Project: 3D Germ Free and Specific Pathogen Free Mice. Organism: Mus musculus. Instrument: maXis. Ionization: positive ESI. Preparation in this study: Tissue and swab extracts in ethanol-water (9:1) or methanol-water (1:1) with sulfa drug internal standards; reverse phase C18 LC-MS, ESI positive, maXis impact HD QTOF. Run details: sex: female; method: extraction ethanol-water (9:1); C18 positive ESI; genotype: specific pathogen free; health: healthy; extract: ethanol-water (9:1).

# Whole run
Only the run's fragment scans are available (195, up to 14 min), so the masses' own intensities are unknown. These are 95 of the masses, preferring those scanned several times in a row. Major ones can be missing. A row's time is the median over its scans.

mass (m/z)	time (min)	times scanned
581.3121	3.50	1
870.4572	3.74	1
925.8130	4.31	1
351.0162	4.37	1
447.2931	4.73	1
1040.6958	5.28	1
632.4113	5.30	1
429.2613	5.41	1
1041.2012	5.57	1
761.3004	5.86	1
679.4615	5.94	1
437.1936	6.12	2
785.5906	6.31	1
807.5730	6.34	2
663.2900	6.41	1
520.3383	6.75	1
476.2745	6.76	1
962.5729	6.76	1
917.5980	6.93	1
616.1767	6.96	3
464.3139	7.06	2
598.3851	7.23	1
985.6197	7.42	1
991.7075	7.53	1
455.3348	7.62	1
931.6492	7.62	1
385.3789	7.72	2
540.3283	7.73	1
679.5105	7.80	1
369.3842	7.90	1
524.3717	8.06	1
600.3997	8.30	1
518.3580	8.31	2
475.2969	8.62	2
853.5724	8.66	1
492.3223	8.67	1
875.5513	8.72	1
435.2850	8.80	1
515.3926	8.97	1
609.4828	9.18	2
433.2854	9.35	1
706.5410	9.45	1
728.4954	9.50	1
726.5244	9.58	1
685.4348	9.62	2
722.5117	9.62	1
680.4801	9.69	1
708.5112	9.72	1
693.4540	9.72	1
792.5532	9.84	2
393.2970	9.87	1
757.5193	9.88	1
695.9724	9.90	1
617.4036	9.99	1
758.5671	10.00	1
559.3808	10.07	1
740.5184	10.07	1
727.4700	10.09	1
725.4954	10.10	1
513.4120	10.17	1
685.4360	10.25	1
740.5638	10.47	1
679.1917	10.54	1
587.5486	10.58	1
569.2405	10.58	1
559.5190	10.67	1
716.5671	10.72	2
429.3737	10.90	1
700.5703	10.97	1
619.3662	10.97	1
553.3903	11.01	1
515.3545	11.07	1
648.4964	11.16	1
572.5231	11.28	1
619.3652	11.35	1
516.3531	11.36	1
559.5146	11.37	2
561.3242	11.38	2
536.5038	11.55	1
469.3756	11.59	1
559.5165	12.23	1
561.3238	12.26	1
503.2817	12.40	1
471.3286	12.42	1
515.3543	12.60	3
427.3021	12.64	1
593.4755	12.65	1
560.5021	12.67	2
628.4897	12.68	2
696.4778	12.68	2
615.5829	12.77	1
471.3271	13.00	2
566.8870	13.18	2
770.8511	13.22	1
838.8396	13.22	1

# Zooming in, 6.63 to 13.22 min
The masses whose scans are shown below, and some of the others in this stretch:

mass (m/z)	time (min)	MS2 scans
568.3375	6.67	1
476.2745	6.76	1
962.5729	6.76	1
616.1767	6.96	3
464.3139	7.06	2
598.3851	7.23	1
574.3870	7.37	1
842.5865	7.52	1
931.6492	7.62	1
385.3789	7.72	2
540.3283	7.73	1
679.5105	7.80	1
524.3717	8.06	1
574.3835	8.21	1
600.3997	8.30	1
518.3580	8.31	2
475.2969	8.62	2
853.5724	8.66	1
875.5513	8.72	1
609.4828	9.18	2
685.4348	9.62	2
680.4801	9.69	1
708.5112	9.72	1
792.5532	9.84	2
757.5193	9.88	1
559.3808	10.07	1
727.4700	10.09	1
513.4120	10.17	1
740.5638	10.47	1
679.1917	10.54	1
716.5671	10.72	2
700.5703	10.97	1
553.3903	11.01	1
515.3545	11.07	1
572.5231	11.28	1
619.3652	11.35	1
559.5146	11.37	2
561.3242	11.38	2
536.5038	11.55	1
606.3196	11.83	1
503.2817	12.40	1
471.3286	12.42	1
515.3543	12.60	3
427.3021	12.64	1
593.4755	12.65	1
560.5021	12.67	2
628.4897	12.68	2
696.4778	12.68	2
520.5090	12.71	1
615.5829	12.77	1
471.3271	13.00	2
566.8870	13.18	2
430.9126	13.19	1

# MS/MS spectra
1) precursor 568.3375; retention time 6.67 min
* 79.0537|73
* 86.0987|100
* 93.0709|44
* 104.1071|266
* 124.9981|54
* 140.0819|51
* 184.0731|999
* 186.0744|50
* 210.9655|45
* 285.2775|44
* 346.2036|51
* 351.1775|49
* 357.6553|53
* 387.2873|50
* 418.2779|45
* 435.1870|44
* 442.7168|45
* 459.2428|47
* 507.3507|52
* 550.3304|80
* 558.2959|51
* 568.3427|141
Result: lysophosphatidylcholine; LPC 22:6; C30H50NO7P; [M+H]+.
Peak formulas, by exact mass: m/z 568.3427 precursor; m/z 550.3304 C30H49NO6P+ (H2O lost); m/z 387.2873 C25H39O3+ (C5H12NO4P lost); m/z 285.2775 C18H37O2+; m/z 184.0731 C5H15NO4P+; m/z 104.1071 C5H14NO+; m/z 93.0709 C7H9+; m/z 79.0537 C6H7+

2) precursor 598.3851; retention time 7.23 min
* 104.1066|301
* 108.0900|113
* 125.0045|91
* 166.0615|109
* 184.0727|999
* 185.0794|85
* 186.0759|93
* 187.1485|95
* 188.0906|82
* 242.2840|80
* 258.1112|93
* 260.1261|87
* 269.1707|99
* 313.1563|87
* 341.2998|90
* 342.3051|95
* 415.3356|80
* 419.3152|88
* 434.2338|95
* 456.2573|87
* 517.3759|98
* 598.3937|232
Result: Level 3: LPC 24:5 | C32H56NO7P | [M+H]+. The chain is known only by its carbons and double bonds.
Peak formulas, by exact mass: m/z 598.3937 precursor; m/z 419.3152 C26H43O4+ (C6H14NO3P lost); m/z 313.1563 C16H26O4P+; m/z 260.1261 C8H23NO6P+; m/z 242.2840 C16H36N+; m/z 188.0906 C8H14NO4+; m/z 187.1485 C14H19+; m/z 184.0727 C5H15NO4P+; m/z 166.0615 C9H10O3+•; m/z 104.1066 C5H14NO+

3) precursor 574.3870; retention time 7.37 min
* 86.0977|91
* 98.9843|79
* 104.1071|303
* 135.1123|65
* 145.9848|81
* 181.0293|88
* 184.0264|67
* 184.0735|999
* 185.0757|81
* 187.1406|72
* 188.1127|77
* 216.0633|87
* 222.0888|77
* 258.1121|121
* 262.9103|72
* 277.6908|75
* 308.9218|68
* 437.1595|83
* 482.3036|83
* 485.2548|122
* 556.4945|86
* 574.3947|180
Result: [M+H]+ of LPC 22:3, C30H56NO7P (rule-based lipid annotation).
Peak formulas, by exact mass: m/z 258.1121 C15H16NO3+; m/z 222.0888 C8H17NO4P+; m/z 216.0633 C5H15NO6P+; m/z 184.0735 C5H15NO4P+; m/z 104.1071 C5H14NO+; m/z 98.9843 H4O4P+

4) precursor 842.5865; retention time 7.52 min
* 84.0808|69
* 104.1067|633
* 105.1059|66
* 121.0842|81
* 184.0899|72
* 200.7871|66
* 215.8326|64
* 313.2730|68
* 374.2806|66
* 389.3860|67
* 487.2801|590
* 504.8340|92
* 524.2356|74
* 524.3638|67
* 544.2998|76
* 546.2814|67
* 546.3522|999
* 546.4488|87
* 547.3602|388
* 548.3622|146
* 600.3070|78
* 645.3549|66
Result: By mass alone: 104.1067 C5H14NO+, 84.0808 C5H10N+.

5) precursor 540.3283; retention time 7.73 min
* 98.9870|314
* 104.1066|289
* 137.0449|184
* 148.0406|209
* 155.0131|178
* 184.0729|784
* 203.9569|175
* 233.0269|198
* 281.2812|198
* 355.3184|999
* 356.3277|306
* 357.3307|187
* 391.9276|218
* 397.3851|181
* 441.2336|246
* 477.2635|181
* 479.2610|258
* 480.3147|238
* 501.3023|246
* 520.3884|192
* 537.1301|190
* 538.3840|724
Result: Tentative composition C25H51NO9P+.

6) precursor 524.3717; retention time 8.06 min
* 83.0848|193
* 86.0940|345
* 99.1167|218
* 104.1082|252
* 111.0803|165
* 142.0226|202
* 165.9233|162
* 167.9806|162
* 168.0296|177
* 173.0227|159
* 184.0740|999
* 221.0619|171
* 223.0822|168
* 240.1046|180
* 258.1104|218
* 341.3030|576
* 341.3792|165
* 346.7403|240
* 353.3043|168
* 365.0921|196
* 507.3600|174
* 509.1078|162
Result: Level 3: LPC 18:0 | C26H54NO7P | [M+H]+.
Peak formulas, by exact mass: m/z 353.3043 C22H41O3+; m/z 341.3792 C23H49O+ (C3H6NO6P lost); m/z 341.3030 C21H41O3+ (C5H14NO4P lost); m/z 258.1104 C8H21NO6P+; m/z 184.0740 C5H15NO4P+; m/z 168.0296 C7H6NO4+; m/z 111.0803 C7H11O+; m/z 99.1167 C7H15+; m/z 83.0848 C6H11+

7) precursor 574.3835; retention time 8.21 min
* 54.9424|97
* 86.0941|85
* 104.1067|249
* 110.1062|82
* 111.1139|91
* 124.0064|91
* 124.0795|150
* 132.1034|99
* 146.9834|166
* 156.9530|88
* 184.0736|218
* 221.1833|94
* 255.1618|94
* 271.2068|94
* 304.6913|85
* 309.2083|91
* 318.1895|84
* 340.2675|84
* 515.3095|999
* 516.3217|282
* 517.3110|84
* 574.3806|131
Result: Tentatively the lipid LPC 20:0 (C28H58NO7P, [M+Na]+).
Peak formulas, by exact mass: m/z 574.3806 precursor; m/z 515.3095 C25H49NaO7P+ (C3H9N lost); m/z 271.2068 C19H27O+; m/z 156.9530 CH2O7P+; m/z 146.9834 C4H4O4P+; m/z 104.1067 C5H14NO+

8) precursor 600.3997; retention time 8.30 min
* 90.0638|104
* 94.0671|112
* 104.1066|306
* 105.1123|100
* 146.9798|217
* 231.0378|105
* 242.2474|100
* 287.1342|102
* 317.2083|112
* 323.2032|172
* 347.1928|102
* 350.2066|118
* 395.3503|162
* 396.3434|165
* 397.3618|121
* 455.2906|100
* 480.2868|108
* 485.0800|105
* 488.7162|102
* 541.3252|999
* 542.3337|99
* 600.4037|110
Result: Probably LPC 22:1, C30H60NO7P, as [M+Na]+.
Peak formulas, by exact mass: m/z 600.4037 precursor; m/z 541.3252 C27H51NaO7P+ (C3H9N lost); m/z 455.2906 C23H45NaO5P+ (C7H15NO2 lost); m/z 396.3434 C22H47NNaO3+; m/z 350.2066 C14H34NNaO5P+; m/z 242.2474 C15H32NO+; m/z 104.1066 C5H14NO+

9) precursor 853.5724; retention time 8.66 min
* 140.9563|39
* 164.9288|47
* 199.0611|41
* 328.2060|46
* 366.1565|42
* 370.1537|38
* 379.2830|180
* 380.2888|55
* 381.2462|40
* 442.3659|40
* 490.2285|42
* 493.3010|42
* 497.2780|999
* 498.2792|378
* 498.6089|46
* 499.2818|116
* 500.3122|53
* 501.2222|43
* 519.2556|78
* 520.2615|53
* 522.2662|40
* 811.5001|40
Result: Tentatively the lipid PS 40:6 (C46H78NO10P, [M+NH4]+). Another ion of the same compound would help confirm this.
Peak formulas, by exact mass: m/z 501.2222 C24H38O9P+; m/z 500.3122 C26H47NO6P+; m/z 497.2780 C25H42N2O6P+; m/z 379.2830 C23H39O4+; m/z 366.1565 C18H24NO7+; m/z 328.2060 C24H26N+; m/z 199.0611 C9H11O5+

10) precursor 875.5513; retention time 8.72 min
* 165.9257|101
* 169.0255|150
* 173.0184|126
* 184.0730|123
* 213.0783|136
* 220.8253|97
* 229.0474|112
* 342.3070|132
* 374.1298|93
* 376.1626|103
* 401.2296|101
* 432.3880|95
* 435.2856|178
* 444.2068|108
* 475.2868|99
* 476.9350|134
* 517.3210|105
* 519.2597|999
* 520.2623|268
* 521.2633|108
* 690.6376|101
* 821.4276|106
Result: Tentative composition C48H80N2O10P+.

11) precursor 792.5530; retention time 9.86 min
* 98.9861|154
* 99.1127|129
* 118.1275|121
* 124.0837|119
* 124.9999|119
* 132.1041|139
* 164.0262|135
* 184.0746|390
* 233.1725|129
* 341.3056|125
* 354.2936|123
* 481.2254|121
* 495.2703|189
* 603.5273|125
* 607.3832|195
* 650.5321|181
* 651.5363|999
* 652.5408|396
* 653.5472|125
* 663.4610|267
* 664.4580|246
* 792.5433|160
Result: Composition C45H79NO8P+; not identified further. Class: Glycerophospholipids.
Peak formulas, by exact mass: m/z 664.4580 C42H65O4P+•; m/z 653.5472 C43H73O4+ (C2H6NO4P lost); m/z 651.5363 C43H71O4+ (C2H8NO4P lost); m/z 341.3056 C21H41O3+; m/z 124.9999 C2H6O4P+

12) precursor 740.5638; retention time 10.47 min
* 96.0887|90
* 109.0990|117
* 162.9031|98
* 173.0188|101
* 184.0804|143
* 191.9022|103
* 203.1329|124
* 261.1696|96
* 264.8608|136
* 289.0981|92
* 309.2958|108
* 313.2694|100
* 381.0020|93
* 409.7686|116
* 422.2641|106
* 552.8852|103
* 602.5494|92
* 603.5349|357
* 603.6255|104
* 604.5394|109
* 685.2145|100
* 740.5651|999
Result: Tentative composition C40H79NNaO9+. Another ion of the same compound would help confirm this.

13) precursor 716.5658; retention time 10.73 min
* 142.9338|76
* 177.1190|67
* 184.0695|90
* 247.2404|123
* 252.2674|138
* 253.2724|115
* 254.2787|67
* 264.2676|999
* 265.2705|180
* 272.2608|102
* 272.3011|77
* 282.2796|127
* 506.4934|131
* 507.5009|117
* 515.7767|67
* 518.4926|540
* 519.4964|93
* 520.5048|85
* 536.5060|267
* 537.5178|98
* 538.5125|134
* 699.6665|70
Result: Likely formula C40H77NO9 ([M+H]+, ion C40H78NO9+). Class: Sphingolipids.
Peak formulas, by exact mass: m/z 538.5125 C38H66O+•; m/z 536.5060 C34H66NO3+ (C6H12O6 lost); m/z 518.4926 C34H64NO2+ (C6H14O7 lost); m/z 506.4934 C33H64NO2+; m/z 282.2796 C18H36NO+; m/z 264.2676 C18H34N+; m/z 252.2674 C17H34N+

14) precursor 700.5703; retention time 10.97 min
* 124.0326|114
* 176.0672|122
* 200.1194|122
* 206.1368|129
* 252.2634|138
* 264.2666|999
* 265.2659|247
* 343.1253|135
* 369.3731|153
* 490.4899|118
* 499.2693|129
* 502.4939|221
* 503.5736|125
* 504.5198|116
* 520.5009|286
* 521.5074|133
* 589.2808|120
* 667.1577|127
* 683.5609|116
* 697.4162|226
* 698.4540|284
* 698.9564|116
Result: The fragments point to hexosylceramide: HexCer 18:1;O2/16:0, C40H77NO8, [M+H]+.
Peak formulas, by exact mass: m/z 521.5074 C38H65+; m/z 520.5009 C38H64+•; m/z 369.3731 C24H49O2+; m/z 200.1194 C14H16O+•

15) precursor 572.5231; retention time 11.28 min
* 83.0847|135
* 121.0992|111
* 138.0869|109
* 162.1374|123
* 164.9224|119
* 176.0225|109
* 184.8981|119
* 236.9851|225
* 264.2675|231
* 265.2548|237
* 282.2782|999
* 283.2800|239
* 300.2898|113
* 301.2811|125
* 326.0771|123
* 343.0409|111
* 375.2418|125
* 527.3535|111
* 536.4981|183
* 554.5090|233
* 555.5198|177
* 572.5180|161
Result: Tentatively the lipid Cer 34:0;O4 (C34H69NO5, [M+H]+).

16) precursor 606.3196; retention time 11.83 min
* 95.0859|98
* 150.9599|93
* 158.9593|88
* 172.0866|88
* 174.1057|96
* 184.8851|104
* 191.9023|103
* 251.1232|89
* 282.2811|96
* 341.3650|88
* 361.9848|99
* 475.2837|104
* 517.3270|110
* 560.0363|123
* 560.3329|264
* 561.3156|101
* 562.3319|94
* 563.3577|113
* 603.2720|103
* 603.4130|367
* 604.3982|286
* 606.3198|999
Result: Neutral losses: CO2 to 562.3319. By mass alone: 95.0859 C7H11+.

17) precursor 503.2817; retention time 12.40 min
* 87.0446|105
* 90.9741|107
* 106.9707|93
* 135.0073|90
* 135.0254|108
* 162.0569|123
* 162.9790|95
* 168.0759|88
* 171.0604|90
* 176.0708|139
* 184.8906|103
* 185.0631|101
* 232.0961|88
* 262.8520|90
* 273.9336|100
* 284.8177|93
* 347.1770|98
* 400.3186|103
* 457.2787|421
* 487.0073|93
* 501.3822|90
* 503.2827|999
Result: Neutral losses: CH2O2 to 457.2787. By mass alone: 87.0446 C4H7O2+.

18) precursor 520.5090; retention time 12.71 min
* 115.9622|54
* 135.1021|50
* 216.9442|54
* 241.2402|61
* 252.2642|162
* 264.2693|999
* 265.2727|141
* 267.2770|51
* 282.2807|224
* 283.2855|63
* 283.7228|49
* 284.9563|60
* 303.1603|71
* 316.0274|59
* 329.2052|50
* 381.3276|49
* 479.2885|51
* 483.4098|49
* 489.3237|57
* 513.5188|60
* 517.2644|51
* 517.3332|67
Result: Cer 18:1;O2/16:0, C34H67NO3, [M+H-H2O]+; ceramide by its class-specific fragments.
Peak formulas, by exact mass: m/z 282.2807 C18H36NO+; m/z 264.2693 C18H34N+

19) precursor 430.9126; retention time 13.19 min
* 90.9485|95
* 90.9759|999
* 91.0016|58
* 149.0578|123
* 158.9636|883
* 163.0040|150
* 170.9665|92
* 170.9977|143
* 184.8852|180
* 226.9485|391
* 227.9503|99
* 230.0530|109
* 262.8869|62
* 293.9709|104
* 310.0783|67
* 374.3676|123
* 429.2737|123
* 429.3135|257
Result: Likely salt cluster ion.

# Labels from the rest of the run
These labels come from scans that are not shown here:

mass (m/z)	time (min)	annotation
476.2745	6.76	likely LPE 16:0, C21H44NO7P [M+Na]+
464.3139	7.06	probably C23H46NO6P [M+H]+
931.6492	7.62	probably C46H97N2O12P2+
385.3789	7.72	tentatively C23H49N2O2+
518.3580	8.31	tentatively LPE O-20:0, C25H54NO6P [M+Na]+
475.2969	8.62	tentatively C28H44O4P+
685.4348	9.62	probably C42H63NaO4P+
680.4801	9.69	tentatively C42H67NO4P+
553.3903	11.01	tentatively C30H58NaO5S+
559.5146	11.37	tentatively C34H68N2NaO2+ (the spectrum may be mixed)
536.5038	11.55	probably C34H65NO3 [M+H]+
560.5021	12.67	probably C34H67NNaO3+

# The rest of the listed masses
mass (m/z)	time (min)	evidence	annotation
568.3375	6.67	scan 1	LPC 22:6, C30H50NO7P [M+H]+
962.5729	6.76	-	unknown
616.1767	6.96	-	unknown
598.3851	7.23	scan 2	LPC 24:5, C32H56NO7P [M+H]+
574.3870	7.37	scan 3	LPC 22:3, C30H56NO7P [M+H]+
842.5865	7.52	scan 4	unknown
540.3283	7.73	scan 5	tentatively C25H51NO9P+
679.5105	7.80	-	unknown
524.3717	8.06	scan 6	LPC 18:0, C26H54NO7P [M+H]+
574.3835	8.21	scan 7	tentatively LPC 20:0, C28H58NO7P [M+Na]+
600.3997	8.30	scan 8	likely LPC 22:1, C30H60NO7P [M+Na]+
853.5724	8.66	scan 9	tentatively PS 40:6, C46H78NO10P [M+NH4]+
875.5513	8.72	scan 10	tentatively C48H80N2O10P+
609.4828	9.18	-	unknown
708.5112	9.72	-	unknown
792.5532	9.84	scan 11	C45H79NO8P+
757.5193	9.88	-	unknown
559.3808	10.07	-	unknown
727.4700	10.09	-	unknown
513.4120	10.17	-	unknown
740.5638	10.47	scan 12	tentatively C40H79NNaO9+
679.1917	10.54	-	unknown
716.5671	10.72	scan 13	probably C40H77NO9 [M+H]+
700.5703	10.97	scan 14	HexCer 18:1;O2/16:0, C40H77NO8 [M+H]+
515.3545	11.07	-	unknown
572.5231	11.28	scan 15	tentatively Cer 34:0;O4, C34H69NO5 [M+H]+
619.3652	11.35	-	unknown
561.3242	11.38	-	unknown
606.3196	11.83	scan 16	unknown
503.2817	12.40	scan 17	unknown
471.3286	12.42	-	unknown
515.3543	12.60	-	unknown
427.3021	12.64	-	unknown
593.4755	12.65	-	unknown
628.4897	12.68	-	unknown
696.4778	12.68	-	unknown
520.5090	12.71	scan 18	Cer 18:1;O2/16:0, C34H67NO3 [M+H-H2O]+
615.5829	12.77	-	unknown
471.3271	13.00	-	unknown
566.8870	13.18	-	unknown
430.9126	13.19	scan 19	probably a salt cluster ion